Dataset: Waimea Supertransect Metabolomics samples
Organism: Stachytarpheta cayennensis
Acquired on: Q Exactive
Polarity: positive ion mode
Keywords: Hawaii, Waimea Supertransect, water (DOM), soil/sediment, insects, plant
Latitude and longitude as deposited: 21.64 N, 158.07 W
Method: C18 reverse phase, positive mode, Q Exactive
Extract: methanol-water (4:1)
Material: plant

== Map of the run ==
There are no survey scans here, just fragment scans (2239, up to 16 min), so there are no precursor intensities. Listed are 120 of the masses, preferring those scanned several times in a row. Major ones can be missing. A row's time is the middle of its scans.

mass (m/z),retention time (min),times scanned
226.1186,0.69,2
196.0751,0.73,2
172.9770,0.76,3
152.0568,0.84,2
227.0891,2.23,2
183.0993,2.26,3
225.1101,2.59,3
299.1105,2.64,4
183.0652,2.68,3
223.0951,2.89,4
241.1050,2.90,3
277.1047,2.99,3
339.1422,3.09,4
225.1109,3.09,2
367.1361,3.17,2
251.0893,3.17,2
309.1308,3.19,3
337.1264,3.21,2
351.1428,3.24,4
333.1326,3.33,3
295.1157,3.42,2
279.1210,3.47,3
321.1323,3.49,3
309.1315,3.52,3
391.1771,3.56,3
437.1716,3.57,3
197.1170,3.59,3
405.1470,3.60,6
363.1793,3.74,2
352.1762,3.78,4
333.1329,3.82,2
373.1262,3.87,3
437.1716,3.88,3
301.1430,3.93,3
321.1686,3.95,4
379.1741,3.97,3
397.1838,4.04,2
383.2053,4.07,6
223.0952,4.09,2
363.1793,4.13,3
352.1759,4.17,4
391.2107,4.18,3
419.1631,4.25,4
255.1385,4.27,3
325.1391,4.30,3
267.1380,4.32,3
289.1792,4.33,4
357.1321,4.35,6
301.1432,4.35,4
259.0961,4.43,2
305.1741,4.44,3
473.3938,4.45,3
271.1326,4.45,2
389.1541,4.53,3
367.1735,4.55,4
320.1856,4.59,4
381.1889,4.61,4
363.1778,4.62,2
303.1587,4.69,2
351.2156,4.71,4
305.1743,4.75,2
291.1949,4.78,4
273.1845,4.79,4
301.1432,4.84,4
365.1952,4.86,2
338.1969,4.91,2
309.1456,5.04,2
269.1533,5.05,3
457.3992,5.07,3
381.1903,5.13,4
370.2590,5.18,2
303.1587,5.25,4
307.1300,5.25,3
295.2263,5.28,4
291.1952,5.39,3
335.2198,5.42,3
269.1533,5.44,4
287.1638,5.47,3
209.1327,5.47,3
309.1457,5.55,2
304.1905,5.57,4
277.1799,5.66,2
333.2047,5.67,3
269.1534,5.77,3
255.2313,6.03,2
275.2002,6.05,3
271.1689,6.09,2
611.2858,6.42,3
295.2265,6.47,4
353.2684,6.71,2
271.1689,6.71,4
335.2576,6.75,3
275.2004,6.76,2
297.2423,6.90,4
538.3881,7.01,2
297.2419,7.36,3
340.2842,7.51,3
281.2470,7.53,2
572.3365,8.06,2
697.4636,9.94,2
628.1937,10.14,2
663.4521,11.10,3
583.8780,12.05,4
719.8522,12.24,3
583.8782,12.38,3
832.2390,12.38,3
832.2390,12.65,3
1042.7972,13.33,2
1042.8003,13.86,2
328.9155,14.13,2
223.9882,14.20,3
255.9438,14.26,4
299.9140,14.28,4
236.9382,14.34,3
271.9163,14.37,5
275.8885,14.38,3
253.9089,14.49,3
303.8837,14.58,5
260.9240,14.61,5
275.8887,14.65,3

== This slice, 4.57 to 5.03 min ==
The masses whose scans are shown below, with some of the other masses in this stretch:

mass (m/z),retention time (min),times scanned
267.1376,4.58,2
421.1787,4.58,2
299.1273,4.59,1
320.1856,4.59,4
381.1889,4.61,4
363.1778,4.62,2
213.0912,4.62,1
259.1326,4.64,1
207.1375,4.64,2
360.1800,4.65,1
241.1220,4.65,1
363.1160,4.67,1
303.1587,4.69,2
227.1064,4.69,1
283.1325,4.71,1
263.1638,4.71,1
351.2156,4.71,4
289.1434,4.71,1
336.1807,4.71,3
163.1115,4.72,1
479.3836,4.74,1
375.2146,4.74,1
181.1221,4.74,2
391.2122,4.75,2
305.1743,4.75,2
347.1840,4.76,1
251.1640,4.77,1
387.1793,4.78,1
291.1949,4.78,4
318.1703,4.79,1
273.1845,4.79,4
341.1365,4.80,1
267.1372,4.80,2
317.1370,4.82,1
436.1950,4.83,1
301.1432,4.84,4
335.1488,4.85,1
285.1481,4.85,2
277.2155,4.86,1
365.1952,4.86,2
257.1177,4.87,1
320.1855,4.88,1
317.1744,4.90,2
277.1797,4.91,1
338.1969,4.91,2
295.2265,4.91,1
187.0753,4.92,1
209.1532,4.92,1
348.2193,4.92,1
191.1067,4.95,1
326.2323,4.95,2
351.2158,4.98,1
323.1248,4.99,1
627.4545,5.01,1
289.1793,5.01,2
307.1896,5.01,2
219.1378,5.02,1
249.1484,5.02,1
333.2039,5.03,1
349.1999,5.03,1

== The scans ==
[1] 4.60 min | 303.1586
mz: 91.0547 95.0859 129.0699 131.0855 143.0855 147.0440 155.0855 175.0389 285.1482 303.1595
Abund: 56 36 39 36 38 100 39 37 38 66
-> Ion formula C18H23O4+; adduct and structure open.
Peak assignments: 303.1595 C18H23O4+ (precursor); 285.1482 C18H21O3+; 175.0389 C10H7O3+; 155.0855 C12H11+; 147.0440 C9H7O2+; 143.0855 C11H11+; 131.0855 C10H11+; 129.0699 C10H9+; 95.0859 C7H11+; 91.0547 C7H7+

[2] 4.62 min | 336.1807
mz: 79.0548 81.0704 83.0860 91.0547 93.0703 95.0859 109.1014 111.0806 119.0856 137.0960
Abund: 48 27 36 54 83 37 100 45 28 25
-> Ion C18H26NO5+, likely [M+NH4]+ of C18H22O5; structure open.
Peak assignments: 137.0960 C9H13O+; 119.0856 C9H11+; 111.0806 C7H11O+; 109.1014 C8H13+; 95.0859 C7H11+; 93.0703 C7H9+; 91.0547 C7H7+; 83.0860 C6H11+; 81.0704 C6H9+; 79.0548 C6H7+

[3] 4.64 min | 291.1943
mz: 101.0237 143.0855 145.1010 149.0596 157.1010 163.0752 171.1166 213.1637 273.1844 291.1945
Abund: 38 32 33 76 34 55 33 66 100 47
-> Ion formula C18H27O3+; adduct and structure open.
Peak assignments: 291.1945 C18H27O3+ (precursor); 273.1844 C18H25O2+; 213.1637 C16H21+; 171.1166 C13H15+; 163.0752 C10H11O2+; 157.1010 C12H13+; 149.0596 C9H9O2+; 145.1010 C11H13+; 143.0855 C11H11+; 101.0237 C4H5O3+

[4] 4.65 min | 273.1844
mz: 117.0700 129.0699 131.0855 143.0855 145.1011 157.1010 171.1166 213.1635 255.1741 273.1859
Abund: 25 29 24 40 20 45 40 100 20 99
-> Ion formula C18H25O2+; adduct and structure open.
Peak assignments: 273.1859 C18H25O2+ (precursor); 255.1741 C18H23O+; 213.1635 C16H21+; 171.1166 C13H15+; 157.1010 C12H13+; 145.1011 C11H13+; 143.0855 C11H11+; 131.0855 C10H11+; 129.0699 C10H9+; 117.0700 C9H9+

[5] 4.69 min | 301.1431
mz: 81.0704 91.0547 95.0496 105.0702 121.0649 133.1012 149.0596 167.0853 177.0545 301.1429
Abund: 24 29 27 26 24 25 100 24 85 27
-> Ion formula C18H21O4+; adduct and structure open.
Peak assignments: 301.1429 C18H21O4+ (precursor); 177.0545 C10H9O3+; 167.0853 C13H11+; 149.0596 C9H9O2+; 133.1012 C10H13+; 121.0649 C8H9O+; 105.0702 C8H9+; 95.0496 C6H7O+; 91.0547 C7H7+; 81.0704 C6H9+

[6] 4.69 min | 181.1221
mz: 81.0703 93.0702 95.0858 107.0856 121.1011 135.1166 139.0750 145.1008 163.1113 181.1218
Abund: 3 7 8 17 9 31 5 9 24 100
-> Putatively Dihydroactinidiolide (C11H16O2, [M+H]+): CC1(C)CCCC2(C)OC(=O)C=C12. Compound class: Organoheterocyclic compounds / Benzofurans.
Peak assignments: 181.1218 C11H17O2+ (precursor); 163.1113 C11H15O+; 145.1008 C11H13+; 139.0750 C8H11O2+; 135.1166 C10H15+; 121.1011 C9H13+; 107.0856 C8H11+; 95.0858 C7H11+; 93.0702 C7H9+; 81.0703 C6H9+

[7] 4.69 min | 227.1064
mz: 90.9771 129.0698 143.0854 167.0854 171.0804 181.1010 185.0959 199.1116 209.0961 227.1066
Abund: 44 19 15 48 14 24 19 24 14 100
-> Ion formula C15H15O2+; adduct and structure open.
Peak assignments: 227.1066 C15H15O2+ (precursor); 209.0961 C15H13O+; 199.1116 C14H15O+; 185.0959 C13H13O+; 181.1010 C14H13+; 171.0804 C12H11O+; 167.0854 C13H11+; 143.0854 C11H11+; 129.0698 C10H9+

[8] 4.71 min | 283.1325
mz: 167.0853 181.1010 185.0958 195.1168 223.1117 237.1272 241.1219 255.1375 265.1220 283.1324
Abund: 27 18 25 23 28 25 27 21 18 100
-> Ion formula C18H19O3+; adduct and structure open.
Peak assignments: 283.1324 C18H19O3+ (precursor); 265.1220 C18H17O2+; 255.1375 C17H19O2+; 241.1219 C16H17O2+; 237.1272 C17H17O+; 223.1117 C16H15O+; 195.1168 C15H15+; 185.0958 C13H13O+; 181.1010 C14H13+; 167.0853 C13H11+

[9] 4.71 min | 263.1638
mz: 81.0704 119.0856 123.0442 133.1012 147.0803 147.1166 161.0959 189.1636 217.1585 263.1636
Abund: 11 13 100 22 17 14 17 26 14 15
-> Ion formula C16H23O3+; adduct and structure open.
Peak assignments: 263.1636 C16H23O3+ (precursor); 217.1585 C15H21O+; 189.1636 C14H21+; 161.0959 C11H13O+; 147.1166 C11H15+; 147.0803 C10H11O+; 133.1012 C10H13+; 123.0442 C7H7O2+; 119.0856 C9H11+; 81.0704 C6H9+

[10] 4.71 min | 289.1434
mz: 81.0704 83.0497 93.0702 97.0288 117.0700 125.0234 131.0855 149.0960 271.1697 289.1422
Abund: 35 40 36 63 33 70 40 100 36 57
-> Ion formula C17H21O4+; adduct and structure open.
Peak assignments: 289.1422 C17H21O4+ (precursor); 149.0960 C10H13O+; 131.0855 C10H11+; 125.0234 C6H5O3+; 117.0700 C9H9+; 97.0288 C5H5O2+; 93.0702 C7H9+; 83.0497 C5H7O+; 81.0704 C6H9+

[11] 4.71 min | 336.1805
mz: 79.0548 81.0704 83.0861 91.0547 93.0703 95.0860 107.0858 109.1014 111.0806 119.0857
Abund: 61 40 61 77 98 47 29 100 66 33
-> Ion C18H26NO5+, likely [M+NH4]+ of C18H22O5; structure open.
Peak assignments: 119.0857 C9H11+; 111.0806 C7H11O+; 109.1014 C8H13+; 107.0858 C8H11+; 95.0860 C7H11+; 93.0703 C7H9+; 91.0547 C7H7+; 83.0861 C6H11+; 81.0704 C6H9+; 79.0548 C6H7+

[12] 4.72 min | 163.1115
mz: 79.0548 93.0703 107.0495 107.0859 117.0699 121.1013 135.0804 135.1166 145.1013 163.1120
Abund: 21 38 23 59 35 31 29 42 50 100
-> Elutes with scan 6, and the two masses fit one molecule, C11H16O2, as [M+H]+ there and [M+H-H2O]+ here. That would make the ion C11H15O+.
Peak assignments: 163.1120 C11H15O+ (precursor); 145.1013 C11H13+; 135.1166 C10H15+; 135.0804 C9H11O+; 121.1013 C9H13+; 117.0699 C9H9+; 107.0859 C8H11+; 107.0495 C7H7O+; 93.0703 C7H9+; 79.0548 C6H7+

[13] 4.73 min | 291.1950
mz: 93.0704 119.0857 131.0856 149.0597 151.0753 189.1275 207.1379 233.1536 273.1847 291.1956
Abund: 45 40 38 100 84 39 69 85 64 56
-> Ion formula C18H27O3+; adduct and structure open.
Peak assignments: 291.1956 C18H27O3+ (precursor); 273.1847 C18H25O2+; 233.1536 C15H21O2+; 207.1379 C13H19O2+; 189.1275 C13H17O+; 151.0753 C9H11O2+; 149.0597 C9H9O2+; 131.0856 C10H11+; 119.0857 C9H11+; 93.0704 C7H9+

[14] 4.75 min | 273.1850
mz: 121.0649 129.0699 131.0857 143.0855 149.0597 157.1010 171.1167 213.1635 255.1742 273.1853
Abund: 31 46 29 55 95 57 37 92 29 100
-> Ion formula C18H25O2+; adduct and structure open.
Peak assignments: 273.1853 C18H25O2+ (precursor); 255.1742 C18H23O+; 213.1635 C16H21+; 171.1167 C13H15+; 157.1010 C12H13+; 149.0597 C9H9O2+; 143.0855 C11H11+; 131.0857 C10H11+; 129.0699 C10H9+; 121.0649 C8H9O+

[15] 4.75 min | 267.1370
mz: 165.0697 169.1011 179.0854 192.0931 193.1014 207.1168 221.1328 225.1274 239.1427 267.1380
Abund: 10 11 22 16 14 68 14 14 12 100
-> Ion formula C18H19O2+; adduct and structure open.
Peak assignments: 267.1380 C18H19O2+ (precursor); 239.1427 C17H19O+; 225.1274 C16H17O+; 221.1328 C17H17+; 207.1168 C16H15+; 193.1014 C15H13+; 192.0931 C15H12+•; 179.0854 C14H11+; 169.1011 C13H13+; 165.0697 C13H9+
Ranked candidates for C18H20O3 [M+H-H2O]+: Allogibberic acid, C=C1CC23CC1(O)CCC2c1cccc(C)c1C3C(=O)O 0.11; something else 0.89

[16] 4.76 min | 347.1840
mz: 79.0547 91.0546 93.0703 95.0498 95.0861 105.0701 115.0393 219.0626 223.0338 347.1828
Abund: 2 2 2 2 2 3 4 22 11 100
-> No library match. Formula: undetermined. Small ions: 115.0393 C5H7O3+, 105.0701 C8H9+, 95.0861 C7H11+, 95.0498 C6H7O+, 93.0703 C7H9+, 91.0546 C7H7+, 79.0547 C6H7+.

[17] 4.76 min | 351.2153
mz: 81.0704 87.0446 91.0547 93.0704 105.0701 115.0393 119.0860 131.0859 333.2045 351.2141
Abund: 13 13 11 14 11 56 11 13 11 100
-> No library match. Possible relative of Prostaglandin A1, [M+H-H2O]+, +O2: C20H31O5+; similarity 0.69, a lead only. Formula candidates: C20H31O5+ 0.87. If C20H31O5+: assigned ions: 131.0859 C10H11+, 119.0860 C9H11+, 115.0393 C5H7O3+, 105.0701 C8H9+, 93.0704 C7H9+, 91.0547 C7H7+, 87.0446 C4H7O2+, 81.0704 C6H9+. Precursor loses H2O to 333.2045.

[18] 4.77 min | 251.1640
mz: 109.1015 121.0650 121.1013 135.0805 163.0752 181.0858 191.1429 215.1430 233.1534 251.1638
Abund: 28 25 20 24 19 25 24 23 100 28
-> Ion C15H23O3+, likely [M+H]+ of C15H22O3; structure open. Class: Prenol lipids.
Peak assignments: 251.1638 C15H23O3+ (precursor); 233.1534 C15H21O2+; 215.1430 C15H19O+; 191.1429 C13H19O+; 181.0858 C10H13O3+; 163.0752 C10H11O2+; 135.0805 C9H11O+; 121.1013 C9H13+; 121.0650 C8H9O+; 109.1015 C8H13+

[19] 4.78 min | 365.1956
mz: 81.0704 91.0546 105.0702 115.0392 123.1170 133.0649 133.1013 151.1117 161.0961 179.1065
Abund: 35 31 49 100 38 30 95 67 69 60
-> Ion formula C20H29O6+; adduct and structure open.
Peak assignments: 179.1065 C11H15O2+; 161.0961 C11H13O+; 151.1117 C10H15O+; 133.1013 C10H13+; 133.0649 C9H9O+; 123.1170 C9H15+; 115.0392 C5H7O3+; 105.0702 C8H9+; 91.0546 C7H7+; 81.0704 C6H9+

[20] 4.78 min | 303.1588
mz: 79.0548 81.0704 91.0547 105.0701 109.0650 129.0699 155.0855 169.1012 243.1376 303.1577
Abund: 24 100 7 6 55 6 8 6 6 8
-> Ion formula C18H23O4+; adduct and structure open.
Peak assignments: 303.1577 C18H23O4+ (precursor); 243.1376 C16H19O2+; 169.1012 C13H13+; 155.0855 C12H11+; 129.0699 C10H9+; 109.0650 C7H9O+; 105.0701 C8H9+; 91.0547 C7H7+; 81.0704 C6H9+; 79.0548 C6H7+

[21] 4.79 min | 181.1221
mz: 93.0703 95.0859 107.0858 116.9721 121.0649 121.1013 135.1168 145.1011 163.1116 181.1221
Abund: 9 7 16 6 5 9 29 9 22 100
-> Level 2: Dihydroactinidiolide | C11H16O2 | [M+H]+ | CC1(C)CCCC2(C)OC(=O)C=C12 A positional isomer or stereoisomer could give the same spectrum. Belongs to Benzofurans.
Peak assignments: 181.1221 C11H17O2+ (precursor); 163.1116 C11H15O+; 145.1011 C11H13+; 135.1168 C10H15+; 121.1013 C9H13+; 121.0649 C8H9O+; 107.0858 C8H11+; 95.0859 C7H11+; 93.0703 C7H9+

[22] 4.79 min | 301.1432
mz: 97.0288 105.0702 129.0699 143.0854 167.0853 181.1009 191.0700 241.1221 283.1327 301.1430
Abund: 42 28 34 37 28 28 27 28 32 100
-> Ion formula C18H21O4+; adduct and structure open.
Peak assignments: 301.1430 C18H21O4+ (precursor); 283.1327 C18H19O3+; 241.1221 C16H17O2+; 191.0700 C11H11O3+; 181.1009 C14H13+; 167.0853 C13H11+; 143.0854 C11H11+; 129.0699 C10H9+; 105.0702 C8H9+; 97.0288 C5H5O2+

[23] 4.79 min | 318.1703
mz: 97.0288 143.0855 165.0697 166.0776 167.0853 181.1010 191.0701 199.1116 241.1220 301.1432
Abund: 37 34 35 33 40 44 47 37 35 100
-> Best ion formula, uncertain: C18H24NO4+. This ion alone may not settle the call.
Peak assignments: 301.1432 C18H21O4+; 241.1220 C16H17O2+; 199.1116 C14H15O+; 191.0701 C11H11O3+; 181.1010 C14H13+; 167.0853 C13H11+; 166.0776 C13H10+•; 165.0697 C13H9+; 143.0855 C11H11+; 97.0288 C5H5O2+

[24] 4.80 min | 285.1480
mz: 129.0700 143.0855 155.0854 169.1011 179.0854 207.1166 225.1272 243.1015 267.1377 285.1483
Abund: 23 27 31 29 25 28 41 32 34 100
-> Ion formula C18H21O3+; adduct and structure open.
Peak assignments: 285.1483 C18H21O3+ (precursor); 267.1377 C18H19O2+; 243.1015 C15H15O3+; 225.1272 C16H17O+; 207.1166 C16H15+; 179.0854 C14H11+; 169.1011 C13H13+; 155.0854 C12H11+; 143.0855 C11H11+; 129.0700 C10H9+

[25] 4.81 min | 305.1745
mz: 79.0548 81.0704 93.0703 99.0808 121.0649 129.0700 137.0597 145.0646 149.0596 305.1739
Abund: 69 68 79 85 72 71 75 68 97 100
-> Ion formula C18H25O4+; adduct and structure open.
Peak assignments: 305.1739 C18H25O4+ (precursor); 149.0596 C9H9O2+; 145.0646 C10H9O+; 137.0597 C8H9O2+; 129.0700 C10H9+; 121.0649 C8H9O+; 99.0808 C6H11O+; 93.0703 C7H9+; 81.0704 C6H9+; 79.0548 C6H7+

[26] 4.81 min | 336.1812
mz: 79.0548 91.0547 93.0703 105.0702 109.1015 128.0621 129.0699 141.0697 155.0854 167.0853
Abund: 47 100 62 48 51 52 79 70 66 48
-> Ion C18H26NO5+, likely [M+NH4]+ of C18H22O5; structure open.
Peak assignments: 167.0853 C13H11+; 155.0854 C12H11+; 141.0697 C11H9+; 129.0699 C10H9+; 128.0621 C10H8+•; 109.1015 C8H13+; 105.0702 C8H9+; 93.0703 C7H9+; 91.0547 C7H7+; 79.0548 C6H7+

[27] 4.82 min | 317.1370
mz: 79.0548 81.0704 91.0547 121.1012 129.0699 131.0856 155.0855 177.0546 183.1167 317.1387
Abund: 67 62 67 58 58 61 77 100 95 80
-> Best ion formula, uncertain: C18H21O5+.
Peak assignments: 317.1387 C18H21O5+ (precursor); 183.1167 C14H15+; 177.0546 C10H9O3+; 155.0855 C12H11+; 131.0856 C10H11+; 129.0699 C10H9+; 121.1012 C9H13+; 91.0547 C7H7+; 81.0704 C6H9+; 79.0548 C6H7+

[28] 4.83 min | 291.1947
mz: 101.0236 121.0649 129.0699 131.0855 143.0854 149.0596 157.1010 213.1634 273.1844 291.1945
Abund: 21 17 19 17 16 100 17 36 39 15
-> Ion formula C18H27O3+; adduct and structure open.
Peak assignments: 291.1945 C18H27O3+ (precursor); 273.1844 C18H25O2+; 213.1634 C16H21+; 157.1010 C12H13+; 149.0596 C9H9O2+; 143.0854 C11H11+; 131.0855 C10H11+; 129.0699 C10H9+; 121.0649 C8H9O+; 101.0236 C4H5O3+

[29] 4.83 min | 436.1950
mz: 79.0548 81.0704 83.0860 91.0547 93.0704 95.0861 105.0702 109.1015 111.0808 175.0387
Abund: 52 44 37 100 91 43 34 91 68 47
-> Ion C22H30NO8+, likely [M+NH4]+ of C22H26O8; structure open.
Peak assignments: 175.0387 C10H7O3+; 111.0808 C7H11O+; 109.1015 C8H13+; 105.0702 C8H9+; 95.0861 C7H11+; 93.0704 C7H9+; 91.0547 C7H7+; 83.0860 C6H11+; 81.0704 C6H9+; 79.0548 C6H7+

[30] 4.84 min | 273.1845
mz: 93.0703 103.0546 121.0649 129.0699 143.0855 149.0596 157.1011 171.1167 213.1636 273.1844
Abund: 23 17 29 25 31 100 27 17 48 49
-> Ion formula C18H25O2+; adduct and structure open.
Peak assignments: 273.1844 C18H25O2+ (precursor); 213.1636 C16H21+; 171.1167 C13H15+; 157.1011 C12H13+; 149.0596 C9H9O2+; 143.0855 C11H11+; 129.0699 C10H9+; 121.0649 C8H9O+; 103.0546 C8H7+; 93.0703 C7H9+

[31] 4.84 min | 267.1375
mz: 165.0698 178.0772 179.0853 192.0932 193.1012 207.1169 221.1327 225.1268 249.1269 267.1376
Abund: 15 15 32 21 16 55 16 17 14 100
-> Ion formula C18H19O2+; adduct and structure open.
Peak assignments: 267.1376 C18H19O2+ (precursor); 249.1269 C18H17O+; 225.1268 C16H17O+; 221.1327 C17H17+; 207.1169 C16H15+; 193.1012 C15H13+; 192.0932 C15H12+•; 179.0853 C14H11+; 178.0772 C14H10+•; 165.0698 C13H9+

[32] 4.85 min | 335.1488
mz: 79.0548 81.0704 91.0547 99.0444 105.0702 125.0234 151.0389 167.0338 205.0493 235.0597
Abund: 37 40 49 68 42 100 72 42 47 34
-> Ion formula C18H23O6+; adduct and structure open.
Peak assignments: 235.0597 C12H11O5+; 205.0493 C11H9O4+; 167.0338 C8H7O4+; 151.0389 C8H7O3+; 125.0234 C6H5O3+; 105.0702 C8H9+; 99.0444 C5H7O2+; 91.0547 C7H7+; 81.0704 C6H9+; 79.0548 C6H7+

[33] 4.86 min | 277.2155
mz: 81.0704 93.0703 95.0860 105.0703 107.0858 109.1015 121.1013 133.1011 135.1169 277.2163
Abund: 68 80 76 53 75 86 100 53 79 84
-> Ion formula C18H29O2+; adduct and structure open. Class: Fatty Acyls.
Peak assignments: 277.2163 C18H29O2+ (precursor); 135.1169 C10H15+; 133.1011 C10H13+; 121.1013 C9H13+; 109.1015 C8H13+; 107.0858 C8H11+; 105.0703 C8H9+; 95.0860 C7H11+; 93.0703 C7H9+; 81.0704 C6H9+

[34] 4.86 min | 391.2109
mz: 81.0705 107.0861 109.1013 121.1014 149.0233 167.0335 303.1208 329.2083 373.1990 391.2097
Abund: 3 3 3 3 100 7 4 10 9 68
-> Ion C22H31O6+, likely [M+H]+ of C22H30O6; structure open. This scan alone may not settle the call.
Peak assignments: 391.2097 C22H31O6+ (precursor); 167.0335 C8H7O4+; 149.0233 C8H5O3+

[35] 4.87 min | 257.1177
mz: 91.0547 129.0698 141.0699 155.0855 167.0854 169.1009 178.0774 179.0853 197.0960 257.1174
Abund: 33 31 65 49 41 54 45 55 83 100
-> Ion formula C16H17O3+; adduct and structure open.
Peak assignments: 257.1174 C16H17O3+ (precursor); 197.0960 C14H13O+; 179.0853 C14H11+; 178.0774 C14H10+•; 169.1009 C13H13+; 167.0854 C13H11+; 155.0855 C12H11+; 141.0699 C11H9+; 129.0698 C10H9+; 91.0547 C7H7+

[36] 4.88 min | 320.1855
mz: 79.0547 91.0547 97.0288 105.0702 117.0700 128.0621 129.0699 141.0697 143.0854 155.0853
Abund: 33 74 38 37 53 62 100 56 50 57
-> Best ion formula, uncertain: C18H26NO4+.
Peak assignments: 155.0853 C12H11+; 143.0854 C11H11+; 141.0697 C11H9+; 129.0699 C10H9+; 128.0621 C10H8+•; 117.0700 C9H9+; 105.0702 C8H9+; 97.0288 C5H5O2+; 91.0547 C7H7+; 79.0547 C6H7+

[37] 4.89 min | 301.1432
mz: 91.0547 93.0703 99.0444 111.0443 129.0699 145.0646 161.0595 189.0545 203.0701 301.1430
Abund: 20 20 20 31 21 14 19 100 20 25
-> Ion formula C18H21O4+; adduct and structure open.
Peak assignments: 301.1430 C18H21O4+ (precursor); 203.0701 C12H11O3+; 189.0545 C11H9O3+; 161.0595 C10H9O2+; 145.0646 C10H9O+; 129.0699 C10H9+; 111.0443 C6H7O2+; 99.0444 C5H7O2+; 93.0703 C7H9+; 91.0547 C7H7+

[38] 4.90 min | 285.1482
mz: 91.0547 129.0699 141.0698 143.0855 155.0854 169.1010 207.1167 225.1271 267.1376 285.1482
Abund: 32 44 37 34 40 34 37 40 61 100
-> Ion formula C18H21O3+; adduct and structure open.
Peak assignments: 285.1482 C18H21O3+ (precursor); 267.1376 C18H19O2+; 225.1271 C16H17O+; 207.1167 C16H15+; 169.1010 C13H13+; 155.0854 C12H11+; 143.0855 C11H11+; 141.0698 C11H9+; 129.0699 C10H9+; 91.0547 C7H7+

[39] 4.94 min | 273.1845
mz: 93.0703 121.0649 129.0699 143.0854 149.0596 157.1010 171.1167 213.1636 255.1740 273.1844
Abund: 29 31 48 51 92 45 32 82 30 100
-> Ion formula C18H25O2+; adduct and structure open.
Peak assignments: 273.1844 C18H25O2+ (precursor); 255.1740 C18H23O+; 213.1636 C16H21+; 171.1167 C13H15+; 157.1010 C12H13+; 149.0596 C9H9O2+; 143.0854 C11H11+; 129.0699 C10H9+; 121.0649 C8H9O+; 93.0703 C7H9+

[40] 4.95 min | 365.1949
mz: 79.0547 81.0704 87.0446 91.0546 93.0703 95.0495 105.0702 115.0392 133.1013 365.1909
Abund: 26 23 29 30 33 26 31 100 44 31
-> Ion formula C20H29O6+; adduct and structure open.
Peak assignments: 133.1013 C10H13+; 115.0392 C5H7O3+; 105.0702 C8H9+; 95.0495 C6H7O+; 93.0703 C7H9+; 91.0546 C7H7+; 87.0446 C4H7O2+; 81.0704 C6H9+; 79.0547 C6H7+

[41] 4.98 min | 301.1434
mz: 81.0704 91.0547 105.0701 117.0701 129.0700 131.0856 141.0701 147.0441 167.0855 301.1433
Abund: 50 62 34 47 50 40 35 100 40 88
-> Ion formula C18H21O4+; adduct and structure open.
Peak assignments: 301.1433 C18H21O4+ (precursor); 167.0855 C13H11+; 147.0441 C9H7O2+; 141.0701 C11H9+; 131.0856 C10H11+; 129.0700 C10H9+; 117.0701 C9H9+; 105.0701 C8H9+; 91.0547 C7H7+; 81.0704 C6H9+

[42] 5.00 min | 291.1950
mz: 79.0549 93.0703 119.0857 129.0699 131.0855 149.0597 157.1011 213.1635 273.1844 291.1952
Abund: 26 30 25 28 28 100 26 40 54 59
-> Ion formula C18H27O3+; adduct and structure open.
Peak assignments: 291.1952 C18H27O3+ (precursor); 273.1844 C18H25O2+; 213.1635 C16H21+; 157.1011 C12H13+; 149.0597 C9H9O2+; 131.0855 C10H11+; 129.0699 C10H9+; 119.0857 C9H11+; 93.0703 C7H9+; 79.0549 C6H7+

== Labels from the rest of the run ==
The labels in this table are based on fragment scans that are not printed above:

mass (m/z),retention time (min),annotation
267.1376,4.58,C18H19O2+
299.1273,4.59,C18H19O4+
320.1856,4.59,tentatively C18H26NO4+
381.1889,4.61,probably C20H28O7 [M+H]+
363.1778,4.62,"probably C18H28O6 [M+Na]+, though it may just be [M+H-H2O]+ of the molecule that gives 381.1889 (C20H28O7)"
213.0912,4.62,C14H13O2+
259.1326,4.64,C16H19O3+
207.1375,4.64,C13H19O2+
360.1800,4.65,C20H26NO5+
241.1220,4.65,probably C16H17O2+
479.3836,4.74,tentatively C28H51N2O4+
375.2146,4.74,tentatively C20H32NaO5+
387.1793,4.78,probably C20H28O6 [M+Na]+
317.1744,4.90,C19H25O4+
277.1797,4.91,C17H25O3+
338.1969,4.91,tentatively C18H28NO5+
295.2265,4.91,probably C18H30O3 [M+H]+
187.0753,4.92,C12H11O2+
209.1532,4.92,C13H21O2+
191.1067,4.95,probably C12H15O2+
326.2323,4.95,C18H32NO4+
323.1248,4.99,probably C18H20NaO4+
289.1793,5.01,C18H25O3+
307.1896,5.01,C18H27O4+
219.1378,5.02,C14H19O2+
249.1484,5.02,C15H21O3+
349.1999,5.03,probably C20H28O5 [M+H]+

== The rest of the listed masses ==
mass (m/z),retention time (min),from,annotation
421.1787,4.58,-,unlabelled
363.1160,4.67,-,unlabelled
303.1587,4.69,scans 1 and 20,C18H23O4+
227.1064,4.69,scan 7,C15H15O2+
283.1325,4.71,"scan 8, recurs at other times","C18H19O3+ (perhaps background, or a peak's tail)"
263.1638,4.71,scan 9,C16H23O3+
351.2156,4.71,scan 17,unlabelled
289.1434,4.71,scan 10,C17H21O4+
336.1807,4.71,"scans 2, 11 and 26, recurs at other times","probably C18H22O5 [M+NH4]+ (perhaps background, or a peak's tail)"
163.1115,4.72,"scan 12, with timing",probably [M+H-H2O]+ of the molecule that gives 181.1221 (putatively Dihydroactinidiolide)
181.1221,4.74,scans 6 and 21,"putatively Dihydroactinidiolide, C11H16O2 [M+H]+"
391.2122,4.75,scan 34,probably C22H30O6 [M+H]+
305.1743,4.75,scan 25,C18H25O4+
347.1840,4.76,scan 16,unlabelled
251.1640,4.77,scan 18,probably C15H22O3 [M+H]+
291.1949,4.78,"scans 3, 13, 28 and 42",C18H27O3+
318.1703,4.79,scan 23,tentatively C18H24NO4+
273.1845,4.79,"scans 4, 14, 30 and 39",C18H25O2+
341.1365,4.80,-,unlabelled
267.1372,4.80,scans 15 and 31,C18H19O2+
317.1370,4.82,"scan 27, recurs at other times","tentatively C18H21O5+ (perhaps background, or a peak's tail)"
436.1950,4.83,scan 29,probably C22H26O8 [M+NH4]+
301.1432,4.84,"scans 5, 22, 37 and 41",C18H21O4+
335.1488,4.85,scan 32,C18H23O6+
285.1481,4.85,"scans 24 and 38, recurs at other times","C18H21O3+ (perhaps background, or a peak's tail)"
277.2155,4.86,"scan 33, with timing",probably [M+H-H2O]+ of the molecule that gives 295.2265 (C18H30O3)
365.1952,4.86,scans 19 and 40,C20H29O6+
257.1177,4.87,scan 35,C16H17O3+
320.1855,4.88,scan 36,tentatively C18H26NO4+
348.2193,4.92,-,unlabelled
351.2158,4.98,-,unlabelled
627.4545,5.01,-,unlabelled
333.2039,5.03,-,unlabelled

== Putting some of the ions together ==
- At 4.74 min, 2 masses probably come from one molecule, putatively Dihydroactinidiolide (C11H16O2): 181.1221 [M+H]+ and 163.1115 [M+H-H2O]+.
- At 4.91 min, 2 masses probably come from one molecule, C18H30O3: 295.2265 [M+H]+ and 277.2155 [M+H-H2O]+.